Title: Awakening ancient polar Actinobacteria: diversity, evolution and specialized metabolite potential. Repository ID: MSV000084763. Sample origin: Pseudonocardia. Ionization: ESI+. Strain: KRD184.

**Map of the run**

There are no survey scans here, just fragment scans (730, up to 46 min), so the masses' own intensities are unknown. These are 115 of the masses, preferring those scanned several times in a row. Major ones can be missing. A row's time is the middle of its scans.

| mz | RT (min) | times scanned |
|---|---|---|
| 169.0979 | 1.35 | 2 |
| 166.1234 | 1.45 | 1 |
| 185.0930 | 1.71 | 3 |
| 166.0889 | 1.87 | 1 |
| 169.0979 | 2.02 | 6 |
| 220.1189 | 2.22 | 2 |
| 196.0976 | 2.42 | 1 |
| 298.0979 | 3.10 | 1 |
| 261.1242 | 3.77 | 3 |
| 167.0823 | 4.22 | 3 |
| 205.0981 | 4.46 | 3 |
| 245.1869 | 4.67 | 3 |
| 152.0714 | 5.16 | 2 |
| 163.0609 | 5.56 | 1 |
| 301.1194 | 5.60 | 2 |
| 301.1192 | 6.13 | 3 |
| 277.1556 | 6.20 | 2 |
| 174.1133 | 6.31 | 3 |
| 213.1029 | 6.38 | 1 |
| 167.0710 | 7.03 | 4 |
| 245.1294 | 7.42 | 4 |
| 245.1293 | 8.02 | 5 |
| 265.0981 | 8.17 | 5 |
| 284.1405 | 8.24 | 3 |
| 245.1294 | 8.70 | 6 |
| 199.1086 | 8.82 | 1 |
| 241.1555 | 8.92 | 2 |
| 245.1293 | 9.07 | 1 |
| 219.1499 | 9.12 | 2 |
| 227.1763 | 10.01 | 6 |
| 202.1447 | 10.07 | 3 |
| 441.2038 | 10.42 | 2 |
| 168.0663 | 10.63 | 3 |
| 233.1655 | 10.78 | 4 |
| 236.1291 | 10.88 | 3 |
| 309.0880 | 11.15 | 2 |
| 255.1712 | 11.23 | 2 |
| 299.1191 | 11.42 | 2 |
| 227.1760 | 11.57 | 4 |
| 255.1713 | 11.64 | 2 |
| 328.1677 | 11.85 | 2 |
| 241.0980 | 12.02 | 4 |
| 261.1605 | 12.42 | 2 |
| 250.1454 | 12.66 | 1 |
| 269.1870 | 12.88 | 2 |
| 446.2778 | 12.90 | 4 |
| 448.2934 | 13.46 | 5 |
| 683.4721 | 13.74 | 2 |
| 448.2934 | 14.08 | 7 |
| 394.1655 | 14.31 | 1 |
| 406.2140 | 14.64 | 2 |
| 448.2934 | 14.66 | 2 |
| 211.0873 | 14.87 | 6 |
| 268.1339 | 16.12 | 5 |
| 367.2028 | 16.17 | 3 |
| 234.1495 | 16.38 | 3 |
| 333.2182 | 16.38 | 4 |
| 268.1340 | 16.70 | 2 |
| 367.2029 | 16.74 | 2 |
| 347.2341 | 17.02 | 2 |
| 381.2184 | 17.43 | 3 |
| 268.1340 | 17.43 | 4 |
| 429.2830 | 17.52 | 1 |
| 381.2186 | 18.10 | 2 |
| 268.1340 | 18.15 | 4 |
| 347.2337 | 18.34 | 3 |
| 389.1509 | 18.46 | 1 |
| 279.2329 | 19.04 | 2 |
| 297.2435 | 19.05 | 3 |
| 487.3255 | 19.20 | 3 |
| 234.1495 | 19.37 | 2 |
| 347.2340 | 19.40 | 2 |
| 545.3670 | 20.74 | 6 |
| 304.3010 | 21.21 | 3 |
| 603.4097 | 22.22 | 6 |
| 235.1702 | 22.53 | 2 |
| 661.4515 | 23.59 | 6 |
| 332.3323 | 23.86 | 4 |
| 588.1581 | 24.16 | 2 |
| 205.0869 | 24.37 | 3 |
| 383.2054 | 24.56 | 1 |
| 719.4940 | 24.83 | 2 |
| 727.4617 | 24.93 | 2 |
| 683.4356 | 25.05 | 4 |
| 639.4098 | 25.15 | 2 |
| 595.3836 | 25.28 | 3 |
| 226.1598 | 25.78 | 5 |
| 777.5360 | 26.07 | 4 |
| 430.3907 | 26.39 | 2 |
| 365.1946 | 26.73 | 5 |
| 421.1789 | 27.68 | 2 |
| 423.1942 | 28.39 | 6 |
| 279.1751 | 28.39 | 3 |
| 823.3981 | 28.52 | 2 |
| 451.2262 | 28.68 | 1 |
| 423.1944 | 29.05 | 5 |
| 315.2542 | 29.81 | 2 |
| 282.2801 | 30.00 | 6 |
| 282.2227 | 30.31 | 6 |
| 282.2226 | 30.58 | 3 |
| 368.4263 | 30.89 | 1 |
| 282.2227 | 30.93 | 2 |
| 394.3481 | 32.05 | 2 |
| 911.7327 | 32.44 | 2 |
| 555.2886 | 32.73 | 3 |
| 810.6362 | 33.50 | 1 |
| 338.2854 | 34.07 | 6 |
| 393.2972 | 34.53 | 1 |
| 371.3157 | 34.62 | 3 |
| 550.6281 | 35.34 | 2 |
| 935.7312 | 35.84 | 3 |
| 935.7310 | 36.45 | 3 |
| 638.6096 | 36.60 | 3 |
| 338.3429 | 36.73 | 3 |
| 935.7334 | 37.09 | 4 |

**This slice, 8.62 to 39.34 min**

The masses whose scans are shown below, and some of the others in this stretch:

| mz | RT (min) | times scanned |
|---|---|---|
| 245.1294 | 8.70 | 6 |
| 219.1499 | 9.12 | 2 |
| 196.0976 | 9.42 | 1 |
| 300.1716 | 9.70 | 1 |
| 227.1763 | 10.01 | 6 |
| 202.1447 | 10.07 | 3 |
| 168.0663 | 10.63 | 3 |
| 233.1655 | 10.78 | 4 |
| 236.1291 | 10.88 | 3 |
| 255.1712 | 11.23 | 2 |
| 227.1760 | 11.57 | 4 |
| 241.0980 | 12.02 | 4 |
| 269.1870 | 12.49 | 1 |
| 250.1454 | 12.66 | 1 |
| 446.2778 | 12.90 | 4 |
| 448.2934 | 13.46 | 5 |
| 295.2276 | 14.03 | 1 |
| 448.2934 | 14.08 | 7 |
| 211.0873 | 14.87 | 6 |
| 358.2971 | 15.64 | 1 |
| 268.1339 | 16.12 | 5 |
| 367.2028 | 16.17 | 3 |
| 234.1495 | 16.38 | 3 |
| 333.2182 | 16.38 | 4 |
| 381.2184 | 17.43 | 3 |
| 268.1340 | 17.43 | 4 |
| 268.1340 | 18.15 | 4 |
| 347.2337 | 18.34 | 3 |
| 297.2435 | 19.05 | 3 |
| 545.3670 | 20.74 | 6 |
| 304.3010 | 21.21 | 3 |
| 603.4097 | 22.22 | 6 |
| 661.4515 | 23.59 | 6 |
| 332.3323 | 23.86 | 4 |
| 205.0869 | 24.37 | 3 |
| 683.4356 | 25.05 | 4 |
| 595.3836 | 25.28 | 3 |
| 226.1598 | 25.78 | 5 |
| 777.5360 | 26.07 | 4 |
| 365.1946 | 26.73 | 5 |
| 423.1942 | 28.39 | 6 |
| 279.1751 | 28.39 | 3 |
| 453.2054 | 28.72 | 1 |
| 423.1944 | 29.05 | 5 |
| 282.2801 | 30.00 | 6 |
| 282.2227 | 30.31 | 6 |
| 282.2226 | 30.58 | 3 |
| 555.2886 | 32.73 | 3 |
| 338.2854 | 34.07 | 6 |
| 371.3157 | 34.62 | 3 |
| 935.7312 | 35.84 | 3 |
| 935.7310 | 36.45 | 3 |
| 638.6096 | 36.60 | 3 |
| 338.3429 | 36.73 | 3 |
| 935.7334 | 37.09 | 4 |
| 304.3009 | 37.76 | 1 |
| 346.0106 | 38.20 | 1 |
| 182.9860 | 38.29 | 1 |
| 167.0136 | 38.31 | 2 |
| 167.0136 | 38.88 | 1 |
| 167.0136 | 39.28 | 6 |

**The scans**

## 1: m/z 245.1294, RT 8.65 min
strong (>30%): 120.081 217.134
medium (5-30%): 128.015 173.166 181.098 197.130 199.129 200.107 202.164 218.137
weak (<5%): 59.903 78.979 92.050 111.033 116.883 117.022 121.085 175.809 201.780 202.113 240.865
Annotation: [M+H]+ of C14H16N2O2: cyclo(L-Phe-D-Pro), O=C1NC(Cc2ccccc2)C(=O)N2CCCC12, or an isomer much like it. Likely class: Carboxylic acids and derivatives.
Peak formulas, by exact mass: 217.134: C13H17N2O+ (CO lost); 200.107: C13H14NO+ (CH3NO lost); 181.098: C9H13N2O2+ (C5H4 lost); 120.081: C8H10N+ (C6H7NO2 lost); 92.050: C6H6N+ (C8H11NO2 lost)

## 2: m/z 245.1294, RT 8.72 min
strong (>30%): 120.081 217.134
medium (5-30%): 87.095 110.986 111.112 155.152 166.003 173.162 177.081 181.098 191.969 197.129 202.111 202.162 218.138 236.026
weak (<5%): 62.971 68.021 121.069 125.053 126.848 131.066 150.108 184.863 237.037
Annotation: Ion formula C14H17N2O2+; adduct and structure open.
Peak formulas, by exact mass: 217.134: C13H17N2O+ (CO lost); 181.098: C9H13N2O2+ (C5H4 lost); 120.081: C8H10N+ (C6H7NO2 lost)
Candidates for C14H16N2O2 [M+H]+, with the chance of each: cyclo(L-Phe-D-Pro), O=C1NC(Cc2ccccc2)C(=O)N2CCCC12 (25%); CC1C(=O)N2CCCC2C(=O)N1c1ccccc1 (4%); not listed (71%)

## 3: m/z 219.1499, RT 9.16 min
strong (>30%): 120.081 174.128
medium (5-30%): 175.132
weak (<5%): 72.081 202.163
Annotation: Ion formula C13H19N2O+; adduct and structure open. Likely class: Carboxylic acids and derivatives.
Peak formulas, by exact mass: 174.128: C12H16N+ (CH3NO lost); 120.081: C8H10N+ (C5H9NO lost)
Candidates, with the chance of each: 3-benzyl-6,6-dimethylpiperazin-2-one, CC1(C)CNC(Cc2ccccc2)C(=O)N1 as [M+H]+ (14%); 2-[(2-hydroxy-2-phenylethyl)amino]-3-methylbutanamide, CC(C)C(NCC(O)c1ccccc1)C(N)=O as [M+H-H2O]+ (4%); not listed (82%)

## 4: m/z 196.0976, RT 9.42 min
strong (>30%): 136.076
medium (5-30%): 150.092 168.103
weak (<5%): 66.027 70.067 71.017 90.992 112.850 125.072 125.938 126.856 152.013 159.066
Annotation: Best ion formula, uncertain: C10H14NO3+. This spectrum alone may not be enough to confirm it.
Peak formulas, by exact mass: 168.103: C9H14NO2+ (CO lost); 150.092: C9H12NO+ (CH2O2 lost); 136.076: C8H10NO+ (C2H4O2 lost)

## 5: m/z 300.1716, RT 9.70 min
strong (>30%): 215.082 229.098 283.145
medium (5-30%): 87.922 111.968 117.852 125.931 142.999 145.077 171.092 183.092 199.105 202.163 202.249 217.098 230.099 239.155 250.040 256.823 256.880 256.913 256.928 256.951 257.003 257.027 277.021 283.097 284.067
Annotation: Likely formula C17H21N3O2 ([M+H]+, ion C17H22N3O2+).
Peak formulas, by exact mass: 283.145: C17H19N2O2+ (NH3 lost); 239.155: C16H19N2+ (CH3NO2 lost); 229.098: C13H13N2O2+ (C4H9N lost); 217.098: C12H13N2O2+ (C5H9N lost); 215.082: C12H11N2O2+ (C5H11N lost); 183.092: C12H11N2+ (C5H11NO2 lost); 171.092: C11H11N2+ (C6H11NO2 lost); 145.077: C9H9N2+ (C8H13NO2 lost)

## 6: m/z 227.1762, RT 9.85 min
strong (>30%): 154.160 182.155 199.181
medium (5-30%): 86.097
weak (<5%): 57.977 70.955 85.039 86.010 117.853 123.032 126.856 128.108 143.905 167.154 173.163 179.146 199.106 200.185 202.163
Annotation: Likely formula C12H22N2O2 ([M+H]+, ion C12H23N2O2+). Likely class: Carboxylic acids and derivatives.
Peak formulas, by exact mass: 199.181: C11H23N2O+ (CO lost); 182.155: C11H20NO+ (CH3NO lost); 154.160: C10H20N+ (C2H3NO2 lost); 86.097: C5H12N+ (C7H11NO2 lost)
Candidates for C12H22N2O2 [M+H]+, with the chance of each: Cyclo(L-leucyl-leucyl), CC(C)CC1NC(=O)C(CC(C)C)NC1=O (28%); Cyclo-(Leu-Ile), CCC(C)C1N=C(O)C(CC(C)C)N=C1O (14%); cyclo(L-isoleucyl-isoleucyl), CCC(C)C1NC(=O)C(C(C)CC)NC1=O (7%); not listed (51%)

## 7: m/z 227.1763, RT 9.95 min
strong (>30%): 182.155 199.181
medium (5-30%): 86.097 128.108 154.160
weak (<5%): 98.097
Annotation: Likely formula C12H22N2O2 ([M+H]+, ion C12H23N2O2+). Likely class: Carboxylic acids and derivatives.
Peak formulas, by exact mass: 199.181: C11H23N2O+ (CO lost); 182.155: C11H20NO+ (CH3NO lost); 154.160: C10H20N+ (C2H3NO2 lost); 128.108: C7H14NO+ (C5H9NO lost); 86.097: C5H12N+ (C7H11NO2 lost)
Candidates for C12H22N2O2 [M+H]+, with the chance of each: Cyclo(L-leucyl-leucyl), CC(C)CC1NC(=O)C(CC(C)C)NC1=O (28%); Cyclo-(Leu-Ile), CCC(C)C1N=C(O)C(CC(C)C)N=C1O (14%); cyclo(L-isoleucyl-isoleucyl), CCC(C)C1NC(=O)C(C(C)CC)NC1=O (7%); not listed (51%)

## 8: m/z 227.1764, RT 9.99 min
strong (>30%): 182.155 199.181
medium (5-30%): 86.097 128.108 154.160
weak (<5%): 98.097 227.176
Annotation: Likely formula C12H22N2O2 ([M+H]+, ion C12H23N2O2+). Likely class: Carboxylic acids and derivatives.
Peak formulas, by exact mass: 227.176: C12H23N2O2+ precursor; 199.181: C11H23N2O+ (CO lost); 182.155: C11H20NO+ (CH3NO lost); 154.160: C10H20N+ (C2H3NO2 lost); 128.108: C7H14NO+ (C5H9NO lost); 86.097: C5H12N+ (C7H11NO2 lost)
Candidates for C12H22N2O2 [M+H]+, with the chance of each: Cyclo(L-leucyl-leucyl), CC(C)CC1NC(=O)C(CC(C)C)NC1=O (28%); Cyclo-(Leu-Ile), CCC(C)C1N=C(O)C(CC(C)C)N=C1O (14%); cyclo(L-isoleucyl-isoleucyl), CCC(C)C1NC(=O)C(C(C)CC)NC1=O (7%); not listed (51%)

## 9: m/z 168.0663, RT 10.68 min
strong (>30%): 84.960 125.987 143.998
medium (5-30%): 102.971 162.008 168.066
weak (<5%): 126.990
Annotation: Best ion formula, uncertain: C8H10NO3+. This spectrum alone may not be enough to confirm it. Much of the strong signal is not assigned to this ion.

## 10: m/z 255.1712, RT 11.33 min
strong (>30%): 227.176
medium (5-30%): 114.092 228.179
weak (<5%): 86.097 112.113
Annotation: Likely formula C13H22N2O3 ([M+H]+, ion C13H23N2O3+). Likely class: Carboxylic acids and derivatives.
Peak formulas, by exact mass: 227.176: C12H23N2O2+ (CO lost); 114.092: C6H12NO+ (C7H11NO2 lost)

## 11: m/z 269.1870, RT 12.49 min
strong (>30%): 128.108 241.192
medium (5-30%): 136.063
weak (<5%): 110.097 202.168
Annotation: Ion formula C14H25N2O3+; adduct and structure open.
Peak formulas, by exact mass: 241.192: C13H25N2O2+ (CO lost); 128.108: C7H14NO+ (C7H11NO2 lost)

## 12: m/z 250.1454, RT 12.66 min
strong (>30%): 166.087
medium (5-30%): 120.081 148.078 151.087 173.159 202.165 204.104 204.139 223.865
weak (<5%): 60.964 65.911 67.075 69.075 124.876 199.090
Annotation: Ion formula C14H20NO3+; adduct and structure open. Likely class: Carboxylic acids and derivatives.
Peak formulas, by exact mass: 204.139: C13H18NO+ (CH2O2 lost); 166.087: C9H12NO2+ (C5H8O lost); 120.081: C8H10N+ (C6H10O3 lost)

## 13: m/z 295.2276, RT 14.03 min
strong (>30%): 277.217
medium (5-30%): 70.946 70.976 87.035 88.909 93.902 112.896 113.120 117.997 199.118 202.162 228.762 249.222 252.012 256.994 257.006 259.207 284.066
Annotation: Likely formula C18H30O3 ([M+H]+, ion C18H31O3+).
Peak formulas, by exact mass: 277.217: C18H29O2+ (H2O lost); 249.222: C17H29O+ (CH2O2 lost)

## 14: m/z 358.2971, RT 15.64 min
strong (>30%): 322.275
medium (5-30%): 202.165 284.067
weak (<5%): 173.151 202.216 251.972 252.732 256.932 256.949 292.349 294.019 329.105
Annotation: Best ion formula, uncertain: C20H40NO4+.
Peak formulas, by exact mass: 322.275: C20H36NO2+ (2 H2O lost)

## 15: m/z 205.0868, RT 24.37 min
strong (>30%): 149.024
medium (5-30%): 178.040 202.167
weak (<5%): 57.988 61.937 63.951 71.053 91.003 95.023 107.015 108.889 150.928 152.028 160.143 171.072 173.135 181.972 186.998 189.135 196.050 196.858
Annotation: Ion formula C12H13O3+; adduct and structure open.
Peak formulas, by exact mass: 149.024: C8H5O3+ (C4H8 lost)

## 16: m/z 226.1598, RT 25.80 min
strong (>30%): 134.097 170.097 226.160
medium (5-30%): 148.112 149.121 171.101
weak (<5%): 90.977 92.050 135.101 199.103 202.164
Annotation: Ion formula C16H20N+; adduct and structure open. Likely class: Benzene and substituted derivatives.
Peak formulas, by exact mass: 226.160: C16H20N+ precursor; 170.097: C12H12N+ (C4H8 lost); 148.112: C10H14N+ (C6H6 lost); 134.097: C9H12N+ (C7H8 lost)

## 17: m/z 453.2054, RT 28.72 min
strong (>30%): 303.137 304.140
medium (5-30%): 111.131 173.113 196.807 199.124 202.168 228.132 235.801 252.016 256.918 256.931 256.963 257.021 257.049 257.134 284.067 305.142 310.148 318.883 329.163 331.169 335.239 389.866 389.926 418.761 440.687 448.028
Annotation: No confident match or formula.

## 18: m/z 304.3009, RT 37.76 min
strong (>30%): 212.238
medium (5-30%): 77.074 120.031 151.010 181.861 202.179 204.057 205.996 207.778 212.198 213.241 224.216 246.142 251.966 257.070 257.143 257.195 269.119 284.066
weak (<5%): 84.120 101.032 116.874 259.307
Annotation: Ion formula C21H38N+; adduct and structure open. Likely class: Benzene and substituted derivatives.
Peak formulas, by exact mass: 212.238: C14H30N+ (C7H8 lost)

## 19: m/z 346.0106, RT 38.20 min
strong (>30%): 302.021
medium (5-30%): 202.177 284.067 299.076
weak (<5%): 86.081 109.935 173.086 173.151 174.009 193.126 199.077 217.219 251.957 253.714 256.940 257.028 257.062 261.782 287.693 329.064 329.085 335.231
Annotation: Best ion formula, uncertain: C14H14NNaO2PS2+.

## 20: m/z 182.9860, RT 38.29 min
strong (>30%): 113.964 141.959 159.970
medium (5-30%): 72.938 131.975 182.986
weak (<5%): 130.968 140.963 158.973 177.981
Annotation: Likely inorganic or metal-containing ion.

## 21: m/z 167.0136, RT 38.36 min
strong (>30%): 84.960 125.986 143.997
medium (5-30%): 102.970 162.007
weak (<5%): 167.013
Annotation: Likely inorganic or metal-containing ion.

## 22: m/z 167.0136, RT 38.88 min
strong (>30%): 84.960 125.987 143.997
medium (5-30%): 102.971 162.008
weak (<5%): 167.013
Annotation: Likely inorganic or metal-containing ion.

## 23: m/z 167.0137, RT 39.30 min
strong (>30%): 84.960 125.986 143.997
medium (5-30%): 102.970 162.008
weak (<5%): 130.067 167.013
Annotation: Likely inorganic or metal-containing ion.

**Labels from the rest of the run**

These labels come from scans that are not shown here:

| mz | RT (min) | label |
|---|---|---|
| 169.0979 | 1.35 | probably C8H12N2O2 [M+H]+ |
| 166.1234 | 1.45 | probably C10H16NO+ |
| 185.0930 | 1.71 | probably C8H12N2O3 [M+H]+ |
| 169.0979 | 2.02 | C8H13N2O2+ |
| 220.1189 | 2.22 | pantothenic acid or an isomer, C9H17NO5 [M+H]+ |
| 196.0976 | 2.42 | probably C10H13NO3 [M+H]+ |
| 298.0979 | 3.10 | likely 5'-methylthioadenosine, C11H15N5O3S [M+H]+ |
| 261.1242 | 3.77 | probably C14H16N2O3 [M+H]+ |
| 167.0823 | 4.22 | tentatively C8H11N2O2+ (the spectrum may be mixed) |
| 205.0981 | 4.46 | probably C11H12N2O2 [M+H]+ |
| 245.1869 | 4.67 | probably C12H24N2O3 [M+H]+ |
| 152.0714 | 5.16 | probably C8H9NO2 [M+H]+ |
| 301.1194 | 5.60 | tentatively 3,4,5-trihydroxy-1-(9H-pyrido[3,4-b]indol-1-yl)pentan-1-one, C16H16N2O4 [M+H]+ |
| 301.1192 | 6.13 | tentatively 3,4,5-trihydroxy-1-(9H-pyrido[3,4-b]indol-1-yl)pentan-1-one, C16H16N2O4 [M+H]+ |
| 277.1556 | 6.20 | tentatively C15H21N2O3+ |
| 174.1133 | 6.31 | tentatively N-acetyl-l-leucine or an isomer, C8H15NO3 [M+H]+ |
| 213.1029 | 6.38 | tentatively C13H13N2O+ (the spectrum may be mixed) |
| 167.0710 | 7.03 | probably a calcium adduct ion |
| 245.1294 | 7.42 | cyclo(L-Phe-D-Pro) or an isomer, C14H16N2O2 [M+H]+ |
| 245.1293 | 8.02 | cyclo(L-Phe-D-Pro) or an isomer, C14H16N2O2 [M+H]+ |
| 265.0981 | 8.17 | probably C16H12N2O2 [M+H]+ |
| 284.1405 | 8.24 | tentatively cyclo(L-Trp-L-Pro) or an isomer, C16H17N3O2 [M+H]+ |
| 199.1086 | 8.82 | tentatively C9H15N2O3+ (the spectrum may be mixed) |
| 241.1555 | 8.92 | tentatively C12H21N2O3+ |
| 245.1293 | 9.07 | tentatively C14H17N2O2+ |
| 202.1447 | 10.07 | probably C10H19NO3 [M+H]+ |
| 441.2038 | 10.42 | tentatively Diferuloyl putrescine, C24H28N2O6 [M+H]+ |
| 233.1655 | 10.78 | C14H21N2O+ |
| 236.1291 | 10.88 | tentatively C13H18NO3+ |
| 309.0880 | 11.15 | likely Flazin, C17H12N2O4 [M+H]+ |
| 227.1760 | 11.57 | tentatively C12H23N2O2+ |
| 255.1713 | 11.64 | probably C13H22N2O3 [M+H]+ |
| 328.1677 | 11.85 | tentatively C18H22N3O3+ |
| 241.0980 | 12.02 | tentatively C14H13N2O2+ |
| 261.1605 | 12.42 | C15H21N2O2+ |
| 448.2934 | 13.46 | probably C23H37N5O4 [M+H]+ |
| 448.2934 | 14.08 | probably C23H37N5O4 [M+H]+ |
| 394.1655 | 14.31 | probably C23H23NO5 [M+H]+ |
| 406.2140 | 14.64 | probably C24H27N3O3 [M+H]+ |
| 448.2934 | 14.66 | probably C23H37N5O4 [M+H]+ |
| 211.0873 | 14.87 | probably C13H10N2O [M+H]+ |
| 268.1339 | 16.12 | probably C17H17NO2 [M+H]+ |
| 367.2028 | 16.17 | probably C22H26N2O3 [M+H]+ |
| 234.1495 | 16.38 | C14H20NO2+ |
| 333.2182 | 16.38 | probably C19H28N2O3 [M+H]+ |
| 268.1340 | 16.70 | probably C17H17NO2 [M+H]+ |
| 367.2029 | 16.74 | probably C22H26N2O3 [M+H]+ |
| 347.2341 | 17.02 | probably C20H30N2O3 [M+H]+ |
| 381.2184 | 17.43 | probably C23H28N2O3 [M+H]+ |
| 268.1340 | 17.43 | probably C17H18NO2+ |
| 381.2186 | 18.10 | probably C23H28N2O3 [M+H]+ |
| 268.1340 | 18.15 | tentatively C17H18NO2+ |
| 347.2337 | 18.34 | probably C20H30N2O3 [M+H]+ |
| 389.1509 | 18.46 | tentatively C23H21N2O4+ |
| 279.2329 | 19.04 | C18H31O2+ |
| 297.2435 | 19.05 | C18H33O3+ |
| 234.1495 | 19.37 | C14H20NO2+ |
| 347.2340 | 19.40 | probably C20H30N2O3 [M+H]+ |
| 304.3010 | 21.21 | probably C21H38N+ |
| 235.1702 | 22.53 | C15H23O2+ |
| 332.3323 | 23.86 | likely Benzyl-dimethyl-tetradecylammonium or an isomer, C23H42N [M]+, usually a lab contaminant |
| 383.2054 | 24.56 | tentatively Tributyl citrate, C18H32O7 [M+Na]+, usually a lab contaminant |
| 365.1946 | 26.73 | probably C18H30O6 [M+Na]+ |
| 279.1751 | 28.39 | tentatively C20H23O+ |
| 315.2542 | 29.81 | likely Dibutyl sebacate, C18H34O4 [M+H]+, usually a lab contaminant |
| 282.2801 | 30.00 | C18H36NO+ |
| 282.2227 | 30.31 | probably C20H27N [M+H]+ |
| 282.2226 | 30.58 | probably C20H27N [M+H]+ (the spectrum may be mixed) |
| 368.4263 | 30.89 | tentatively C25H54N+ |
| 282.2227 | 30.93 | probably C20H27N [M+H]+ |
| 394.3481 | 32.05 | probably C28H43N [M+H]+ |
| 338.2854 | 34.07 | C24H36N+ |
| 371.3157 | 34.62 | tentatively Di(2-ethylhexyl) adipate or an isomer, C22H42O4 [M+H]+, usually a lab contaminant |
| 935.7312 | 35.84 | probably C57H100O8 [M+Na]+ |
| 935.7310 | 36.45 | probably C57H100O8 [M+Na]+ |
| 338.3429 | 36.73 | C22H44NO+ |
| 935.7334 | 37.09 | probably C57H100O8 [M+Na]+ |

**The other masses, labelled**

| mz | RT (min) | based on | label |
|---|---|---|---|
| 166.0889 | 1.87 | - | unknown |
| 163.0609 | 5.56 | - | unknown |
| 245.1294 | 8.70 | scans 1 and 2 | cyclo(L-Phe-D-Pro) or an isomer, C14H16N2O2 [M+H]+ |
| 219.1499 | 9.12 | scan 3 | C13H19N2O+ |
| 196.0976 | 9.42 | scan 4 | tentatively C10H14NO3+ |
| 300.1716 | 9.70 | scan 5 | probably C17H21N3O2 [M+H]+ |
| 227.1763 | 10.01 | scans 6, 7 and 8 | probably C12H22N2O2 [M+H]+ |
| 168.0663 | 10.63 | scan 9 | tentatively C8H10NO3+ (the spectrum may be mixed) |
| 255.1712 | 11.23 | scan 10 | probably C13H22N2O3 [M+H]+ |
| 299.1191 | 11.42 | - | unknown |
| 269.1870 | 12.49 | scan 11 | C14H25N2O3+ |
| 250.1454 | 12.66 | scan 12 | C14H20NO3+ |
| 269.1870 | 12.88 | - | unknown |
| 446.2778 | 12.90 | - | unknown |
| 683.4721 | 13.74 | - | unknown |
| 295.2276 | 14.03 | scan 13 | probably C18H30O3 [M+H]+ |
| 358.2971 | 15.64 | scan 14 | tentatively C20H40NO4+ |
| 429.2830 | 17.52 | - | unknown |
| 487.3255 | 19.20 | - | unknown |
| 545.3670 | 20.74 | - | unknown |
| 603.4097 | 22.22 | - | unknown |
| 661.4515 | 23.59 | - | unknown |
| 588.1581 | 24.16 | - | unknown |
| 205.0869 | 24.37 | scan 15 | C12H13O3+ |
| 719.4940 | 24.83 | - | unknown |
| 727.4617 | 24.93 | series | probably a PEG-type polymer or detergent, in a series 44.026 Da apart in neutral mass |
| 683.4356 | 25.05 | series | probably a PEG-type polymer or detergent, in a series 44.026 Da apart in neutral mass |
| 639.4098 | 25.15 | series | probably a PEG-type polymer or detergent, in a series 44.026 Da apart in neutral mass |
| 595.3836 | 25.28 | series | probably a PEG-type polymer or detergent, in a series 44.026 Da apart in neutral mass |
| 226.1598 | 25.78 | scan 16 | C16H20N+ |
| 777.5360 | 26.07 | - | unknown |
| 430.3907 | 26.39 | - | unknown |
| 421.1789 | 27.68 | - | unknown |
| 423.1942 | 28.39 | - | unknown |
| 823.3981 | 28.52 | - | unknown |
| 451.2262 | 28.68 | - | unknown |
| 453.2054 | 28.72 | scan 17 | unknown |
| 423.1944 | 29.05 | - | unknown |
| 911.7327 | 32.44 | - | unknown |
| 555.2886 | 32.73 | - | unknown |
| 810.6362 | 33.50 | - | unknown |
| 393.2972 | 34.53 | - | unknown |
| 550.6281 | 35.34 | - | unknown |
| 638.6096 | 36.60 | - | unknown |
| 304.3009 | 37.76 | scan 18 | C21H38N+ |
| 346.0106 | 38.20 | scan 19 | tentatively C14H14NNaO2PS2+ |
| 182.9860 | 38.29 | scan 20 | probably an inorganic or metal-containing ion |
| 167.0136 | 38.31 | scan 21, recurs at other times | probably an inorganic or metal-containing ion (perhaps background, or a peak's tail) |
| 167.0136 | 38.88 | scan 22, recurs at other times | probably an inorganic or metal-containing ion (perhaps background, or a peak's tail) |
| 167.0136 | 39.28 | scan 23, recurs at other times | probably an inorganic or metal-containing ion (perhaps background, or a peak's tail) |